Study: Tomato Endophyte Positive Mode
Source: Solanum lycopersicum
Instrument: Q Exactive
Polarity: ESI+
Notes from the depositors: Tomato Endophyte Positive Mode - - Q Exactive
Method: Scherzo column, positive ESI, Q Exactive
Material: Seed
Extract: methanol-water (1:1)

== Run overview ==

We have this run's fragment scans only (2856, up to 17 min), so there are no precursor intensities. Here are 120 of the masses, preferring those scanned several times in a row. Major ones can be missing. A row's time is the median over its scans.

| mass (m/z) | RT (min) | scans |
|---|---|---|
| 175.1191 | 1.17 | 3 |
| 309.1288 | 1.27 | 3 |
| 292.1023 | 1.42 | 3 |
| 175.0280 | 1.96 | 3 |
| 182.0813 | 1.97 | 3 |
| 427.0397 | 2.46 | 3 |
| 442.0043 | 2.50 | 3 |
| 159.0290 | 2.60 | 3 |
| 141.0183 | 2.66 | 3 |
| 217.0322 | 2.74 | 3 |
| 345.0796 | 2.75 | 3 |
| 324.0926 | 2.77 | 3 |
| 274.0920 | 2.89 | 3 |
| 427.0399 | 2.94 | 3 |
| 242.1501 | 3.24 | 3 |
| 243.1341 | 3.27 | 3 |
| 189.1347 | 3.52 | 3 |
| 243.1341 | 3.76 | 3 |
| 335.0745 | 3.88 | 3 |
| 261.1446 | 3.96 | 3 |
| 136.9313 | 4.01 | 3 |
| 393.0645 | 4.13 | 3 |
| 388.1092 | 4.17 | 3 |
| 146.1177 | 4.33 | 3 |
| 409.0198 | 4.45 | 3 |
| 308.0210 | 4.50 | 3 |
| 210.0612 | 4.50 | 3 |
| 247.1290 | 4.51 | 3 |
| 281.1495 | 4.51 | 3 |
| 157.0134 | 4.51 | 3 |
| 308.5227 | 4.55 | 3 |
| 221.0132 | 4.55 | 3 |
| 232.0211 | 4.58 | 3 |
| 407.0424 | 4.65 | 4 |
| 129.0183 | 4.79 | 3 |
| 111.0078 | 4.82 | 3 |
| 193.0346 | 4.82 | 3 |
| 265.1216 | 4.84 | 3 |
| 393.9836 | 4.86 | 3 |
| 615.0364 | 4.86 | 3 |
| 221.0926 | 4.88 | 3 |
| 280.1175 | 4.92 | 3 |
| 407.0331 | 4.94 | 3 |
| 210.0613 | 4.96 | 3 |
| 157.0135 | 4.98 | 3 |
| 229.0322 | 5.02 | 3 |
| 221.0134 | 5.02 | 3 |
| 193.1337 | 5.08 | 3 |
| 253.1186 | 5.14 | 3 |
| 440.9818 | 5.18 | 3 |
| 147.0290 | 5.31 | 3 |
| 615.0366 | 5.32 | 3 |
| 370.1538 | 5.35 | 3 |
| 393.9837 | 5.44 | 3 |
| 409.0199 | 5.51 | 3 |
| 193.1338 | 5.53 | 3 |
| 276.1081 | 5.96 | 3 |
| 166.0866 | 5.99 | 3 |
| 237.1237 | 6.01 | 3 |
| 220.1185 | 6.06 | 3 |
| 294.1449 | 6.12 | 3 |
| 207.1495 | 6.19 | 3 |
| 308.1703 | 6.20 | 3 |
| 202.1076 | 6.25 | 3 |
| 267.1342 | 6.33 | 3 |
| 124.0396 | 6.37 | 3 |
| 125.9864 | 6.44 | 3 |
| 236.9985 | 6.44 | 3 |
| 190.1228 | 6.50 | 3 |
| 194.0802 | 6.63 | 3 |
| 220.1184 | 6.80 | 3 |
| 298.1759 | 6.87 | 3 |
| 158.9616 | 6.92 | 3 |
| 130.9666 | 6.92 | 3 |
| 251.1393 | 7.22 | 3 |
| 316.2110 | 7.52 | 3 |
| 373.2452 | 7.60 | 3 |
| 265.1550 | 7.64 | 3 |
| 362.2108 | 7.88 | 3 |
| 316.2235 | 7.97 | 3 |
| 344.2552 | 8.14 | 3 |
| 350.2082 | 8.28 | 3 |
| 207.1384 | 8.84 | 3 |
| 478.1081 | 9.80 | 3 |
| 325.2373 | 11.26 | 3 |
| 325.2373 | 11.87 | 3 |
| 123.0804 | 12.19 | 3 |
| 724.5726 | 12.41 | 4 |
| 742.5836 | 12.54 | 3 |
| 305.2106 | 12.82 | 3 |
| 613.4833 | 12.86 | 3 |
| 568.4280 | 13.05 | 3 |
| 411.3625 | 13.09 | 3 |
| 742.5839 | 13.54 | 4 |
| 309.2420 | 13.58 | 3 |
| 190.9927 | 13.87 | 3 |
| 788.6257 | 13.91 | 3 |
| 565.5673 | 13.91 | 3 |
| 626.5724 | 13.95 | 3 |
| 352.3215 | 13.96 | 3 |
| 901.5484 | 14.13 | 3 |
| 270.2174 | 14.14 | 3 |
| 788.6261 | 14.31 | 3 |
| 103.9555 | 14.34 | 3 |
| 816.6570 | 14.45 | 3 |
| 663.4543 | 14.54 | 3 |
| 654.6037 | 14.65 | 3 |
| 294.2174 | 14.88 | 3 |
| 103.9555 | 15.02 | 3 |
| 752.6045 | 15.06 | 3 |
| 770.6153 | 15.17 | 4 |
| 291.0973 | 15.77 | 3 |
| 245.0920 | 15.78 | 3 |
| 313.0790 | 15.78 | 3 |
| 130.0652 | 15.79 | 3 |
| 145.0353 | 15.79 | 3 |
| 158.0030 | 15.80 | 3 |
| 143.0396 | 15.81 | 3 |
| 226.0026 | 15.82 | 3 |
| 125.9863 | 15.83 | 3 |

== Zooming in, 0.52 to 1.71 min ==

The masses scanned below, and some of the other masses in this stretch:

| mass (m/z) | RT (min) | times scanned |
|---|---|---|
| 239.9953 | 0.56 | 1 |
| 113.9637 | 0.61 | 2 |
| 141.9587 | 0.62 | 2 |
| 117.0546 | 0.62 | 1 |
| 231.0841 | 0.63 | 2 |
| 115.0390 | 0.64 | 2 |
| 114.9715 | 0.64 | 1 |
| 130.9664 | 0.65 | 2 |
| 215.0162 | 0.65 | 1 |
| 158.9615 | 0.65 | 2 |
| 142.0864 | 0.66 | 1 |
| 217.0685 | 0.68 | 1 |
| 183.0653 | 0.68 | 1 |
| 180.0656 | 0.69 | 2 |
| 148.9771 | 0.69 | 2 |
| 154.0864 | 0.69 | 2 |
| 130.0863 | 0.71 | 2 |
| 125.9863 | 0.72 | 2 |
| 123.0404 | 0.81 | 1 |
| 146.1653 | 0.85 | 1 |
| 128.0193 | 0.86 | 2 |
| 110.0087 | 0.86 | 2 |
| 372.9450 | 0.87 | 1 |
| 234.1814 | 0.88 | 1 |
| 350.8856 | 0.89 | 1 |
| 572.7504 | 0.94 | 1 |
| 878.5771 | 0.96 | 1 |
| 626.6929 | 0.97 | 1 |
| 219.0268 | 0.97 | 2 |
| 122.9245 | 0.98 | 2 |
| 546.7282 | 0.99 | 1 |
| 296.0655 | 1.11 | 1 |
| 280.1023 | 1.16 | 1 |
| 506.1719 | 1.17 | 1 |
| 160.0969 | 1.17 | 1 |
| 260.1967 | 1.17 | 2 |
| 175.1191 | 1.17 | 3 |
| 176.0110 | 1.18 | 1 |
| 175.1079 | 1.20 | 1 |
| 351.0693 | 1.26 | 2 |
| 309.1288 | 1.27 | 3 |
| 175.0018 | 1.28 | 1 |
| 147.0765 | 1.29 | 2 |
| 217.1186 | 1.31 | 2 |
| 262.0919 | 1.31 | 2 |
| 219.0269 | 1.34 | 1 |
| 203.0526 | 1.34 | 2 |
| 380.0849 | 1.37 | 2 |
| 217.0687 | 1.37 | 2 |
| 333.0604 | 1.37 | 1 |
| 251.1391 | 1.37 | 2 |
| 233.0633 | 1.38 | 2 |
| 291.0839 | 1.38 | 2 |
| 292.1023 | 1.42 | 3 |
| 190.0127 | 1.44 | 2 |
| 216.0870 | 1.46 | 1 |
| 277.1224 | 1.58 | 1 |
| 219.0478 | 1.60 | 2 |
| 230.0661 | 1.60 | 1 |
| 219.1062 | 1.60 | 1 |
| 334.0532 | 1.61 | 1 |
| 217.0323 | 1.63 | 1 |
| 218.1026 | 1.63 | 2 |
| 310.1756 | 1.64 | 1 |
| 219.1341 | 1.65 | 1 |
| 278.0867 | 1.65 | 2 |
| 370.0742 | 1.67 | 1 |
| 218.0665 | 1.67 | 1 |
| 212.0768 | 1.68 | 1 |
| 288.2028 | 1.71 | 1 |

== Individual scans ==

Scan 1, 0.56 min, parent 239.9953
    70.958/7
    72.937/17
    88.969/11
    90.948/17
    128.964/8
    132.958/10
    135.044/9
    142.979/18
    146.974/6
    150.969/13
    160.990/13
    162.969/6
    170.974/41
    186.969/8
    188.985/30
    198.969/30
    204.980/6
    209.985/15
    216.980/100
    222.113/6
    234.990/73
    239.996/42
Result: Likely inorganic or metal-containing ion. Estimated probability 0.80.

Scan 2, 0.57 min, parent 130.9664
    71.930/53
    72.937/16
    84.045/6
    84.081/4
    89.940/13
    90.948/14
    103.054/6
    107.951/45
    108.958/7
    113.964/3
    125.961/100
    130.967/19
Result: Likely inorganic or metal-containing ion. Estimated probability 0.80.

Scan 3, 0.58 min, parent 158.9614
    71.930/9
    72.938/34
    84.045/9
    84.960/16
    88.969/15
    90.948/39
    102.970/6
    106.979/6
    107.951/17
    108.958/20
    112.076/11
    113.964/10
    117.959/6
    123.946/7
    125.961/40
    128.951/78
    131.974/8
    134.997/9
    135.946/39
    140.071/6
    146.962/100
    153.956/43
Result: Likely salt cluster ion. Estimated probability 0.80.

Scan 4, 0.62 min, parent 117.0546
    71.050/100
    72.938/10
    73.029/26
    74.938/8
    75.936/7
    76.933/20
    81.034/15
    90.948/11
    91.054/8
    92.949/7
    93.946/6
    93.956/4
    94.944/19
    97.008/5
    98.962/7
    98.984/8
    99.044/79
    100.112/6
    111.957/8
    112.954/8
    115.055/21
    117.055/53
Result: Likely formula C5H8O3 ([M+H]+, ion C5H9O3+). Estimated probability 0.73.
Peaks:
  m/z 71.050 C4H7O+ (CH2O2 lost)
  m/z 73.029 C3H5O2+ (C2H4O lost)
  m/z 81.034 C5H5O+ (2 H2O lost)
  m/z 99.044 C5H7O2+ (H2O lost)
  m/z 117.055 C5H9O3+ (precursor)

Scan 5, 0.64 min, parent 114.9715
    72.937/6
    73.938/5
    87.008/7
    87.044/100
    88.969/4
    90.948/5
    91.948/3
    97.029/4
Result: Likely inorganic or metal-containing ion. Estimated probability 0.80.

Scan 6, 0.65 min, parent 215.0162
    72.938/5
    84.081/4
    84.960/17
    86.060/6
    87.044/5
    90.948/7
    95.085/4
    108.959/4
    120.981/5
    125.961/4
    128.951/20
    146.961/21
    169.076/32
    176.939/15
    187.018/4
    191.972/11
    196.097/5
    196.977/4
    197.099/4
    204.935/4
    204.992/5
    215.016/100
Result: Likely inorganic or metal-containing ion. This scan alone may not settle the call. Estimated probability 0.78.

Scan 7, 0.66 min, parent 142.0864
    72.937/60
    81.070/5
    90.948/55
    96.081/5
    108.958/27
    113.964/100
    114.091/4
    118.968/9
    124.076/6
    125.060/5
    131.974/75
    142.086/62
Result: Tentative composition C7H12NO2+. Some main peaks are unassigned, so the spectrum may be mixed.

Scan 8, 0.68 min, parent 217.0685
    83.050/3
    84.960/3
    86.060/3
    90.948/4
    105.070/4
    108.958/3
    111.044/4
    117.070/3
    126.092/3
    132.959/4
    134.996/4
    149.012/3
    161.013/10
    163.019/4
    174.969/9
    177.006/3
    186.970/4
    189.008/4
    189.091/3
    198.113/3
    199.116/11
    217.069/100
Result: By mass alone: 117.070 C9H9+, 105.070 C8H9+, 86.060 C4H8NO+.

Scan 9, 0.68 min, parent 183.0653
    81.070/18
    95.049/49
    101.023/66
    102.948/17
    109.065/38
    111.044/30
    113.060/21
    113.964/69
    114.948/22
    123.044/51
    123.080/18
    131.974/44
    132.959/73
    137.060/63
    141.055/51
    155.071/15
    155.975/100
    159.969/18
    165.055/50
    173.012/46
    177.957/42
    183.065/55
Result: Ion formula C9H11O4+; adduct and structure open. Estimated probability 1.00.
Peaks:
  m/z 81.070 C6H9+
  m/z 95.049 C6H7O+ (C3H4O3 lost)
  m/z 101.023 C4H5O3+ (C5H6O lost)
  m/z 109.065 C7H9O+ (C2H2O3 lost)
  m/z 111.044 C6H7O2+ (C3H4O2 lost)
  m/z 113.060 C6H9O2+ (C3H2O2 lost)
  m/z 123.044 C7H7O2+ (C2H4O2 lost)
  m/z 137.060 C8H9O2+ (CH2O2 lost)
  m/z 141.055 C7H9O3+ (C2H2O lost)
  m/z 155.071 C8H11O3+ (CO lost)
  m/z 165.055 C9H9O3+ (H2O lost)
  m/z 183.065 C9H11O4+ (precursor)

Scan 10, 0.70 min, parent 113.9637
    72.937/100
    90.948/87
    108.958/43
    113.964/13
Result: Likely iron adduct ion: FeC2H4NO+. Estimated probability 0.97.

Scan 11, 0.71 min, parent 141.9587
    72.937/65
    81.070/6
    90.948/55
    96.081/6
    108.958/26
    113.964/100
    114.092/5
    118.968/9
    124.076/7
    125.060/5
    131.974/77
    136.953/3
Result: Likely inorganic or metal-containing ion. Estimated probability 0.80.

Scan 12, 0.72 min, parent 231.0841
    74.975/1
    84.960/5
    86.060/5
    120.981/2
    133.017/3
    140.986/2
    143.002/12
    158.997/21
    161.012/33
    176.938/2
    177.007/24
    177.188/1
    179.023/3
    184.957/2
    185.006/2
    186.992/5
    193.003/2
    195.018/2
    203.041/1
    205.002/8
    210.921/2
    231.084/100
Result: Likely inorganic or metal-containing ion. This scan alone may not settle the call. Estimated probability 0.78.

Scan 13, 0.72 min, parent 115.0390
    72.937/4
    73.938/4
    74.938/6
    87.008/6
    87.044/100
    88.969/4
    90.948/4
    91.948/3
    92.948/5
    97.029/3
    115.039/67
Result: Ion formula C5H7O3+; adduct and structure open. This scan alone may not settle the call. Estimated probability 0.95.
Peaks:
  m/z 87.008 C3H3O3+ (C2H4 lost)
  m/z 87.044 C4H7O2+ (CO lost)
  m/z 115.039 C5H7O3+ (precursor)

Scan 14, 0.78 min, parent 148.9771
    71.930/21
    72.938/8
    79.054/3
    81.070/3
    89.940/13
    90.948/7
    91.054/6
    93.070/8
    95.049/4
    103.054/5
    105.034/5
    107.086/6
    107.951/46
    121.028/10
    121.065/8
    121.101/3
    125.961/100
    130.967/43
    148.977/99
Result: Likely iron adduct ion: FeC2H7NO3+. Estimated probability 0.97.

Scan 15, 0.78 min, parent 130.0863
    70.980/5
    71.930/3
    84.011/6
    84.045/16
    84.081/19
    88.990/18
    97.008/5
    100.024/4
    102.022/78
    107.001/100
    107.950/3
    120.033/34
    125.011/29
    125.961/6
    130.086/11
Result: Likely formula C6H11NO2 ([M+H]+, ion C6H12NO2+). Some main peaks are unassigned, so the spectrum may be mixed.

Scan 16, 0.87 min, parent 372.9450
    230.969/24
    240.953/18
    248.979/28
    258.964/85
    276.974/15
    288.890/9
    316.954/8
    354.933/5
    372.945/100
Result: Likely inorganic or metal-containing ion. Estimated probability 0.80.

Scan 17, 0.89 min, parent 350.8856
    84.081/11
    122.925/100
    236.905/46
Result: Likely inorganic or metal-containing ion. This scan alone may not settle the call. Estimated probability 0.78.

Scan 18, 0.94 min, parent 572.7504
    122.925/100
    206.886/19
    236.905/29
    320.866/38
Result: Likely inorganic or metal-containing ion. Estimated probability 0.80.

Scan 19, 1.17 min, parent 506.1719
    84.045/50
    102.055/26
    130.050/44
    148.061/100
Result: By mass alone: 130.050 C5H8NO3+, 102.055 C4H8NO2+, 84.045 C4H6NO+. Commonly read as 84.045 (glutamate or glutamine fragment), though other structures fit.

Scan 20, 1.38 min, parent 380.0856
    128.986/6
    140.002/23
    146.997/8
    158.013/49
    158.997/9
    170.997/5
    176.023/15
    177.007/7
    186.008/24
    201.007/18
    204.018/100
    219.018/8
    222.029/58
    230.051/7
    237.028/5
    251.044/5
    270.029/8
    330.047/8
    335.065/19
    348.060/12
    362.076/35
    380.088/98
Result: Neutral losses: H2O to 362.076, CH4O to 348.060, CH3NO to 335.065.

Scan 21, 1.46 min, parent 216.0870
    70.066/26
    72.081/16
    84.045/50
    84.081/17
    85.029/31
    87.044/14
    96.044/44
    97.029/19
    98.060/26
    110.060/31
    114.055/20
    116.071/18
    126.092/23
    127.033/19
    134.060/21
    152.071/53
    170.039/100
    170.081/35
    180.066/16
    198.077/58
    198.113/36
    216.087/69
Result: Ion formula C9H14NO5+; adduct and structure open. Estimated probability 0.99.
Peaks:
  m/z 70.066 C4H8N+
  m/z 72.081 C4H10N+
  m/z 84.045 C4H6NO+
  m/z 84.081 C5H10N+
  m/z 85.029 C4H5O2+
  m/z 87.044 C4H7O2+
  m/z 96.044 C5H6NO+
  m/z 97.029 C5H5O2+
  m/z 98.060 C5H8NO+
  m/z 110.060 C6H8NO+
  m/z 114.055 C5H8NO2+
  m/z 116.071 C5H10NO2+
  m/z 126.092 C7H12NO+ (C2H2O4 lost)
  m/z 134.060 C8H8NO+
  m/z 152.071 C8H10NO2+ (CH2O2 + H2O lost)
  m/z 170.081 C8H12NO3+ (CH2O2 lost)
  m/z 180.066 C9H10NO3+ (2 H2O lost)
  m/z 198.077 C9H12NO4+ (H2O lost)
  m/z 216.087 C9H14NO5+ (precursor)

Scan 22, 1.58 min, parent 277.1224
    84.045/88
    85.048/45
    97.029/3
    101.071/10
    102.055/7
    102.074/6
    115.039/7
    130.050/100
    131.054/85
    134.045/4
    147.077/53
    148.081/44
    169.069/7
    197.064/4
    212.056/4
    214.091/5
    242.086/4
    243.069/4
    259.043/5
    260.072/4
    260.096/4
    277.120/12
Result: [M+H]+ of C10H17N3O6; probably gamma-Glutamylglutamine, NC(=O)CCC(NC(=O)CCC(N)C(=O)O)C(=O)O or a near isomer. Estimated probability 0.73. Likely class: Carboxylic acids and derivatives. What was isolated is the M+1 isotope of that ion.

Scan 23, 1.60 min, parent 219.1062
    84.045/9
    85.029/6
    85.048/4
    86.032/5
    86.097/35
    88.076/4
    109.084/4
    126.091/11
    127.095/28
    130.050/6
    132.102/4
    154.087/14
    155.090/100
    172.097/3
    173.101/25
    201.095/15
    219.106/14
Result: Ion formula C9H16NO5+; adduct and structure open. What was isolated is the M+1 isotope of that ion.

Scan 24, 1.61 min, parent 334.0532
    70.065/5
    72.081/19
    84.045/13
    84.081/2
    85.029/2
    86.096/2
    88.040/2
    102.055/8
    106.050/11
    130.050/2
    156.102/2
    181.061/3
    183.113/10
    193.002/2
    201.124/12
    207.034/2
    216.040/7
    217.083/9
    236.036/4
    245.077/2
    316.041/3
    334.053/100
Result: By mass alone: 130.050 C5H8NO3+, 106.050 C3H8NO3+, 102.055 C4H8NO2+, 88.040 C3H6NO2+, 86.096 C5H12N+, 85.029 C4H5O2+, 84.081 C5H10N+, 84.045 C4H6NO+, 72.081 C4H10N+, 70.065 C4H8N+. Commonly read as 84.045 (glutamate or glutamine fragment), 70.065 (proline immonium), though other structures fit.

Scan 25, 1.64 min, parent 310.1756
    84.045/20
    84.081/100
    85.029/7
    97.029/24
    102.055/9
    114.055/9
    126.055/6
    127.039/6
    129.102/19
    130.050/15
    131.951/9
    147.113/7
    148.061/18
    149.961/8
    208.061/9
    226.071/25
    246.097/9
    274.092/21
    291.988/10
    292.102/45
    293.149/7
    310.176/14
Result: Likely formula C15H23N3O4 ([M+H]+, ion C15H24N3O4+). This scan alone may not settle the call. Estimated probability 0.73.
Chance of each structure for C15H23N3O4 [M+H]+:
  H-Lys-Tyr-OH, NCCCCC(N)C(=O)NC(Cc1ccc(O)cc1)C(=O)O, p=0.41
  tyrosyllysine, NCCCCC(NC(=O)C(N)Cc1ccc(O)cc1)C(=O)O, p=0.05
  none of these, p=0.54
Peaks:
  m/z 84.045 C4H6NO+
  m/z 84.081 C5H10N+
  m/z 85.029 C4H5O2+
  m/z 97.029 C5H5O2+
  m/z 102.055 C4H8NO2+
  m/z 114.055 C5H8NO2+
  m/z 126.055 C6H8NO2+
  m/z 127.039 C6H7O3+
  m/z 129.102 C6H13N2O+
  m/z 130.050 C5H8NO3+
  m/z 147.113 C6H15N2O2+
  m/z 148.061 C5H10NO4+
  m/z 208.061 C10H10NO4+
  m/z 293.149 C15H21N2O4+ (NH3 lost)
  m/z 310.176 C15H24N3O4+ (precursor)

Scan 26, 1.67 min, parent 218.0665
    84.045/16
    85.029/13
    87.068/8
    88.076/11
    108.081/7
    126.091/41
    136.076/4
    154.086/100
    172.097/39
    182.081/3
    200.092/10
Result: Ion formula C8H12NO6+; adduct and structure open. This scan alone may not settle the call.

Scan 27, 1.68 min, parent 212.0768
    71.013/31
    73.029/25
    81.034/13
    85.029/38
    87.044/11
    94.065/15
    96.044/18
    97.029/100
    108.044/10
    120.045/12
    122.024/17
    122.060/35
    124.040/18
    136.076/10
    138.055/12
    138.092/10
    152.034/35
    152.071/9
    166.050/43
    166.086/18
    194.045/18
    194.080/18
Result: Tentative composition C6H14NO7+. This scan alone may not settle the call. Estimated probability 0.74.
Chance of each structure for C6H10O7 [M+NH4]+:
  2,3,4,5-tetrahydroxy-6-oxohexanoic acid, O=CC(O)C(O)C(O)C(O)C(=O)O, p=0.07
  Glucuronic acid, O=C(O)C1OC(O)C(O)C(O)C1O, p=0.04
  6-(dioxiran-3-yl)oxane-2,3,4,5-tetrol, OC1OC(C2OO2)C(O)C(O)C1O, p=0.03
  none of these, p=0.86
Peaks:
  m/z 71.013 C3H3O2+
  m/z 73.029 C3H5O2+
  m/z 81.034 C5H5O+
  m/z 85.029 C4H5O2+
  m/z 87.044 C4H7O2+
  m/z 97.029 C5H5O2+

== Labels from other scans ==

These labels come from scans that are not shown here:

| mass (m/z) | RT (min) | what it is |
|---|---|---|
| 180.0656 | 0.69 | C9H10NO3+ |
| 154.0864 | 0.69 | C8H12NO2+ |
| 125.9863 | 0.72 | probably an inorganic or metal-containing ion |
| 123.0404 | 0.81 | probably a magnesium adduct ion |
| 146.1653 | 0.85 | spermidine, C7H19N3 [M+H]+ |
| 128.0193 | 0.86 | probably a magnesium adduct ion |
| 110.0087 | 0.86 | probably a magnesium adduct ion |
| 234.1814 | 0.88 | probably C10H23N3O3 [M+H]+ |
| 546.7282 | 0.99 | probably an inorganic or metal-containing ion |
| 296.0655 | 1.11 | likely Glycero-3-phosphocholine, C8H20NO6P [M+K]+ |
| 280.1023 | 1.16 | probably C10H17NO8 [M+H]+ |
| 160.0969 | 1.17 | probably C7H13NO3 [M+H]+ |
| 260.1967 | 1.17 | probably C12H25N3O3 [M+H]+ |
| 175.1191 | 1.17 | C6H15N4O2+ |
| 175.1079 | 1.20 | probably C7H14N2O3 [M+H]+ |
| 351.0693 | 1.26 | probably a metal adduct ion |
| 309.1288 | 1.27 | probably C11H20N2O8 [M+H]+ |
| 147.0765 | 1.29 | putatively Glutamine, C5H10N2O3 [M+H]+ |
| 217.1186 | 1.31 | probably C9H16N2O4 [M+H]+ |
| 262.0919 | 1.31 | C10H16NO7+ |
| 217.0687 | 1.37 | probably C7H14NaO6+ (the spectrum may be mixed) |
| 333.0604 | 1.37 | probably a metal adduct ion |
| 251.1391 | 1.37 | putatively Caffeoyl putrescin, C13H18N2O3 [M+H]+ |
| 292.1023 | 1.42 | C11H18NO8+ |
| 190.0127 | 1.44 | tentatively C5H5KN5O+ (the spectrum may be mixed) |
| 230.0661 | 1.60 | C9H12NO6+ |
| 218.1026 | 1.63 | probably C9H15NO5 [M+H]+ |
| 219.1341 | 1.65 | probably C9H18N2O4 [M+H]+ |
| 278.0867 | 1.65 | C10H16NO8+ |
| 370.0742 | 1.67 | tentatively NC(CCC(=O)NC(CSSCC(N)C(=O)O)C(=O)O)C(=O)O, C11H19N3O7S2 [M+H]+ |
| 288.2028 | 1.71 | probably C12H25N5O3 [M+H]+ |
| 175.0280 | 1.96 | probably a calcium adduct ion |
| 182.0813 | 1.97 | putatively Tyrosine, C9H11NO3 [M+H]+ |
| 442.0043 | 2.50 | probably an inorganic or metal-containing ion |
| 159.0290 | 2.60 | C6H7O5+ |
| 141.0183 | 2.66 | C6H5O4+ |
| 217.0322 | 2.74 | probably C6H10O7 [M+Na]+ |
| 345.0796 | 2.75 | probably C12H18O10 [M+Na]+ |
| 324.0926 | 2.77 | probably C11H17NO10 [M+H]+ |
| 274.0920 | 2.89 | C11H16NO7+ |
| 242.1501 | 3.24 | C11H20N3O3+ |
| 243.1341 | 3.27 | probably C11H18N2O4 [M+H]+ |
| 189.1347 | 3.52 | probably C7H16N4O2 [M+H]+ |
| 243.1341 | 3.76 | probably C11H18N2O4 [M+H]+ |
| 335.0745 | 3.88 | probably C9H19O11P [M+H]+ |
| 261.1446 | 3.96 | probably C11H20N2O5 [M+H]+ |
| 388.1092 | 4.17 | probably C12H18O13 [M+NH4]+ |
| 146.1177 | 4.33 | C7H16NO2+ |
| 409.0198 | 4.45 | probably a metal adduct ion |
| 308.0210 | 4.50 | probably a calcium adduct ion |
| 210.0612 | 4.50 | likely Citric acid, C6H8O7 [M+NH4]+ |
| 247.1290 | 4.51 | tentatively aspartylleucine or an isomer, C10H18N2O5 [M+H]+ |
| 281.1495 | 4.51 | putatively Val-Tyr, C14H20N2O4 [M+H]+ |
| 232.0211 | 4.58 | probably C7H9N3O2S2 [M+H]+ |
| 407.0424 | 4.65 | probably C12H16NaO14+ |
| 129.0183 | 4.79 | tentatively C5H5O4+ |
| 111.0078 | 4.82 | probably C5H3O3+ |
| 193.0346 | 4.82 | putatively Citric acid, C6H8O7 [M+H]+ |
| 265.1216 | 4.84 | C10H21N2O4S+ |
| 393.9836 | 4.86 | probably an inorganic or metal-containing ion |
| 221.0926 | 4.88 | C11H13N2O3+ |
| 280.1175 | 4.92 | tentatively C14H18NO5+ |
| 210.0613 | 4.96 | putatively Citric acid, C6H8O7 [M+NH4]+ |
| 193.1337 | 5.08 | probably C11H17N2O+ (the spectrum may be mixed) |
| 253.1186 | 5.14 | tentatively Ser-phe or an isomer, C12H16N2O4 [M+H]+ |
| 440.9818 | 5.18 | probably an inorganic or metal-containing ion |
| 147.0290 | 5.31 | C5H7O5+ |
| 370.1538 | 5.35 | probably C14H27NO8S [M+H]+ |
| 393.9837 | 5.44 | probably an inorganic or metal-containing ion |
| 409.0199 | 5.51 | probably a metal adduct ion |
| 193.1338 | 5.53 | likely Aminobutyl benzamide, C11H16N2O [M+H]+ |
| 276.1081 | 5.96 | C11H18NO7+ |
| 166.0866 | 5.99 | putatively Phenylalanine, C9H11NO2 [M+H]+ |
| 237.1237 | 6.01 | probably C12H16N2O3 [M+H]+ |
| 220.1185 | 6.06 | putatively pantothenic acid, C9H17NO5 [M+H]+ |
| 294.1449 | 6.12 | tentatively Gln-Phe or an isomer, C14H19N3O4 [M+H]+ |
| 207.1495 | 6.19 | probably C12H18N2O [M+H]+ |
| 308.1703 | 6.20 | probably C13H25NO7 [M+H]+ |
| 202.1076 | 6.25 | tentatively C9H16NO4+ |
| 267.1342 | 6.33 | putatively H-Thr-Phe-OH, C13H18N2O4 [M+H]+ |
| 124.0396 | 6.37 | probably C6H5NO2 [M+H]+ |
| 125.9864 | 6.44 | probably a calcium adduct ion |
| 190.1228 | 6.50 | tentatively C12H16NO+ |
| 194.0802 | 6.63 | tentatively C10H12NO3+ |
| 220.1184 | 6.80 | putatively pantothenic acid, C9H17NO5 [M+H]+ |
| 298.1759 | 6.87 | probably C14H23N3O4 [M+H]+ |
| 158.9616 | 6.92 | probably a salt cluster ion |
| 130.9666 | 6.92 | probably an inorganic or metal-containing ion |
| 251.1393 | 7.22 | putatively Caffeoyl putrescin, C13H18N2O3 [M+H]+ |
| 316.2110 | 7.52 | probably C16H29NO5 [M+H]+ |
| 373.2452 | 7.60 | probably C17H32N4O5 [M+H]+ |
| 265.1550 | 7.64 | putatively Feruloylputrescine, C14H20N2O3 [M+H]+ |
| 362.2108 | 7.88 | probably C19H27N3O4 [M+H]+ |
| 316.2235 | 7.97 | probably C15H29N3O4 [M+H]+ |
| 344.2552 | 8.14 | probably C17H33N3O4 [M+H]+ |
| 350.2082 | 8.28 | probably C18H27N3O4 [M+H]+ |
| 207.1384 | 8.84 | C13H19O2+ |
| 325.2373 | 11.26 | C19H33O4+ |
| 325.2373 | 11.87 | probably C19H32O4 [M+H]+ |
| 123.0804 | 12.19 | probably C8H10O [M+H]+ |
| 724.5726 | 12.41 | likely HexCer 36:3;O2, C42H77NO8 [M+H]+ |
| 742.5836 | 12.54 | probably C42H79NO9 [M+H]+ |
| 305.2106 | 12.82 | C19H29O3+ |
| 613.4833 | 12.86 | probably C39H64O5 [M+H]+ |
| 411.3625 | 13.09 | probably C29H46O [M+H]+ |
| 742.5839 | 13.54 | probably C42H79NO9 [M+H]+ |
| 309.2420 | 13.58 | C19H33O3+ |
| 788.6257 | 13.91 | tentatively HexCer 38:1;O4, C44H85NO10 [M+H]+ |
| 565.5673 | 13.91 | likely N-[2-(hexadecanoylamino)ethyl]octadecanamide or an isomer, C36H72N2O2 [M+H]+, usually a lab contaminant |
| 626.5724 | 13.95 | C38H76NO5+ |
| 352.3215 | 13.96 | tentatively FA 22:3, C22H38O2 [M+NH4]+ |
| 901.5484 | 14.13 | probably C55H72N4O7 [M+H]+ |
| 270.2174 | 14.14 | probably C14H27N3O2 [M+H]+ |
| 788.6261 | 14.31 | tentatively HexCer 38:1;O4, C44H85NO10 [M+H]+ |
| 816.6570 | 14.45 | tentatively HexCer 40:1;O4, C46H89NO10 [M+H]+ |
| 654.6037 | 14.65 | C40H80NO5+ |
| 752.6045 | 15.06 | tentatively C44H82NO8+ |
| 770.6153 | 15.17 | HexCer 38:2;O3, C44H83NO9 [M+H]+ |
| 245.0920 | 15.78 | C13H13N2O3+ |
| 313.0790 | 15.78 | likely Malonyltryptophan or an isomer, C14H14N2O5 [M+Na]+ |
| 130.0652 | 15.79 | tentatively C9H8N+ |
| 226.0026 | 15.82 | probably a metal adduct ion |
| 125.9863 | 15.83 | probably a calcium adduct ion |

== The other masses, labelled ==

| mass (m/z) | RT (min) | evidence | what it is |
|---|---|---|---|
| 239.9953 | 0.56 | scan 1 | probably an inorganic or metal-containing ion |
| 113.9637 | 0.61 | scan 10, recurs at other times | probably an iron adduct ion (perhaps background, or a peak's tail) |
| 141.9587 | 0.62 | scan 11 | probably an inorganic or metal-containing ion |
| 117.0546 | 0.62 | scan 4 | probably C5H8O3 [M+H]+ |
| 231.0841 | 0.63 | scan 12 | probably an inorganic or metal-containing ion |
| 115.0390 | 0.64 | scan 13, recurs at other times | probably C5H7O3+ (perhaps background, or a peak's tail) |
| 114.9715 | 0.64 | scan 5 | probably an inorganic or metal-containing ion |
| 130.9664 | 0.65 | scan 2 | probably an inorganic or metal-containing ion |
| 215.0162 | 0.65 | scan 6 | probably an inorganic or metal-containing ion |
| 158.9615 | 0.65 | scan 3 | probably a salt cluster ion |
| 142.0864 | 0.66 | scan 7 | tentatively C7H12NO2+ (the spectrum may be mixed) |
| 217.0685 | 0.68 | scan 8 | unknown |
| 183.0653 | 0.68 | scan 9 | C9H11O4+ |
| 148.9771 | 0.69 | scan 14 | probably an iron adduct ion |
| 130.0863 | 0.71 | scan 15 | probably C6H11NO2 [M+H]+ (the spectrum may be mixed) |
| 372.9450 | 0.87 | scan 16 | probably an inorganic or metal-containing ion |
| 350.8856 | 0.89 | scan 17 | probably an inorganic or metal-containing ion |
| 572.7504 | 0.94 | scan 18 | probably an inorganic or metal-containing ion |
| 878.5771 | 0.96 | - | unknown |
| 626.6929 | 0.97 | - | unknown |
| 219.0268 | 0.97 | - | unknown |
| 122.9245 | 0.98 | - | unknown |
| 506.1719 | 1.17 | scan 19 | unknown |
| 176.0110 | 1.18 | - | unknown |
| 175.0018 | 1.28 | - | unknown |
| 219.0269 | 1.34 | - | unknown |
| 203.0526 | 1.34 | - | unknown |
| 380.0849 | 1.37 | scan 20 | unknown |
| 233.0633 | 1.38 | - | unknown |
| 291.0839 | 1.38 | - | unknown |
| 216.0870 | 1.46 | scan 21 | C9H14NO5+ |
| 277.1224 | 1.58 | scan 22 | perhaps an isotope peak of C10H18N3O6+ |
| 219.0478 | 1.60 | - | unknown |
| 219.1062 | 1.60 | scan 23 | perhaps an isotope peak of C9H16NO5+ |
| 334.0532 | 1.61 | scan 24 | unknown |
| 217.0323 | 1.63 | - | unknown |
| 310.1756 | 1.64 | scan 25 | probably C15H23N3O4 [M+H]+ |
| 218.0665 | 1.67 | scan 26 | probably C8H12NO6+ |
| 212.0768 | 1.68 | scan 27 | tentatively C6H14NO7+ |
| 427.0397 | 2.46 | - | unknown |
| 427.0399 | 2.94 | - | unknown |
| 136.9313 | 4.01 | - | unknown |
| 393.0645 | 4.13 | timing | probably [M+Na]+ of the molecule that gives 388.1092 (C12H18O13) |
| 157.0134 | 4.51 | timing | probably [M+H-2H2O]+ of the molecule that gives 210.0612 (likely Citric acid) |
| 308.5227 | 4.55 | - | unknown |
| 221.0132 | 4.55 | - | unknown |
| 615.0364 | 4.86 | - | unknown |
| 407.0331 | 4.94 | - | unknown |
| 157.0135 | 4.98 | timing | probably [M+H-2H2O]+ of the molecule that gives 210.0613 (putatively Citric acid) |
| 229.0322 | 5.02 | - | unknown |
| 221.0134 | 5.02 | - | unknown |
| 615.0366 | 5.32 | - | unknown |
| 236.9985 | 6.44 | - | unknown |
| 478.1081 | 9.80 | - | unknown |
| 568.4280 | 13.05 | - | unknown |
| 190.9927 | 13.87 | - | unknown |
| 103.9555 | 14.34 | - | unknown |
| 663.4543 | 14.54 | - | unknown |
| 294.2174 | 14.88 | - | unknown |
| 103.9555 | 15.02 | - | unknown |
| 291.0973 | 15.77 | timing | probably [M+H]+ of the molecule that gives 313.0790 (likely Malonyltryptophan or an isomer) |
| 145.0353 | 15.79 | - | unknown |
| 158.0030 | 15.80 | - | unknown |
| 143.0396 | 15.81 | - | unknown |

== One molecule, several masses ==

- At 4.17 min, 2 masses probably come from one molecule, C12H18O13: 388.1092 [M+NH4]+ and 393.0645 [M+Na]+.
- At 4.50 min, 2 masses probably come from one molecule, likely Citric acid (C6H8O7): 210.0612 [M+NH4]+ and 157.0134 [M+H-2H2O]+.
- At 4.96 min, 2 masses probably come from one molecule, putatively Citric acid (C6H8O7): 210.0613 [M+NH4]+ and 157.0135 [M+H-2H2O]+.
- At 15.78 min, 2 masses probably come from one molecule, likely Malonyltryptophan or an isomer (C14H14N2O5): 313.0790 [M+Na]+ and 291.0973 [M+H]+.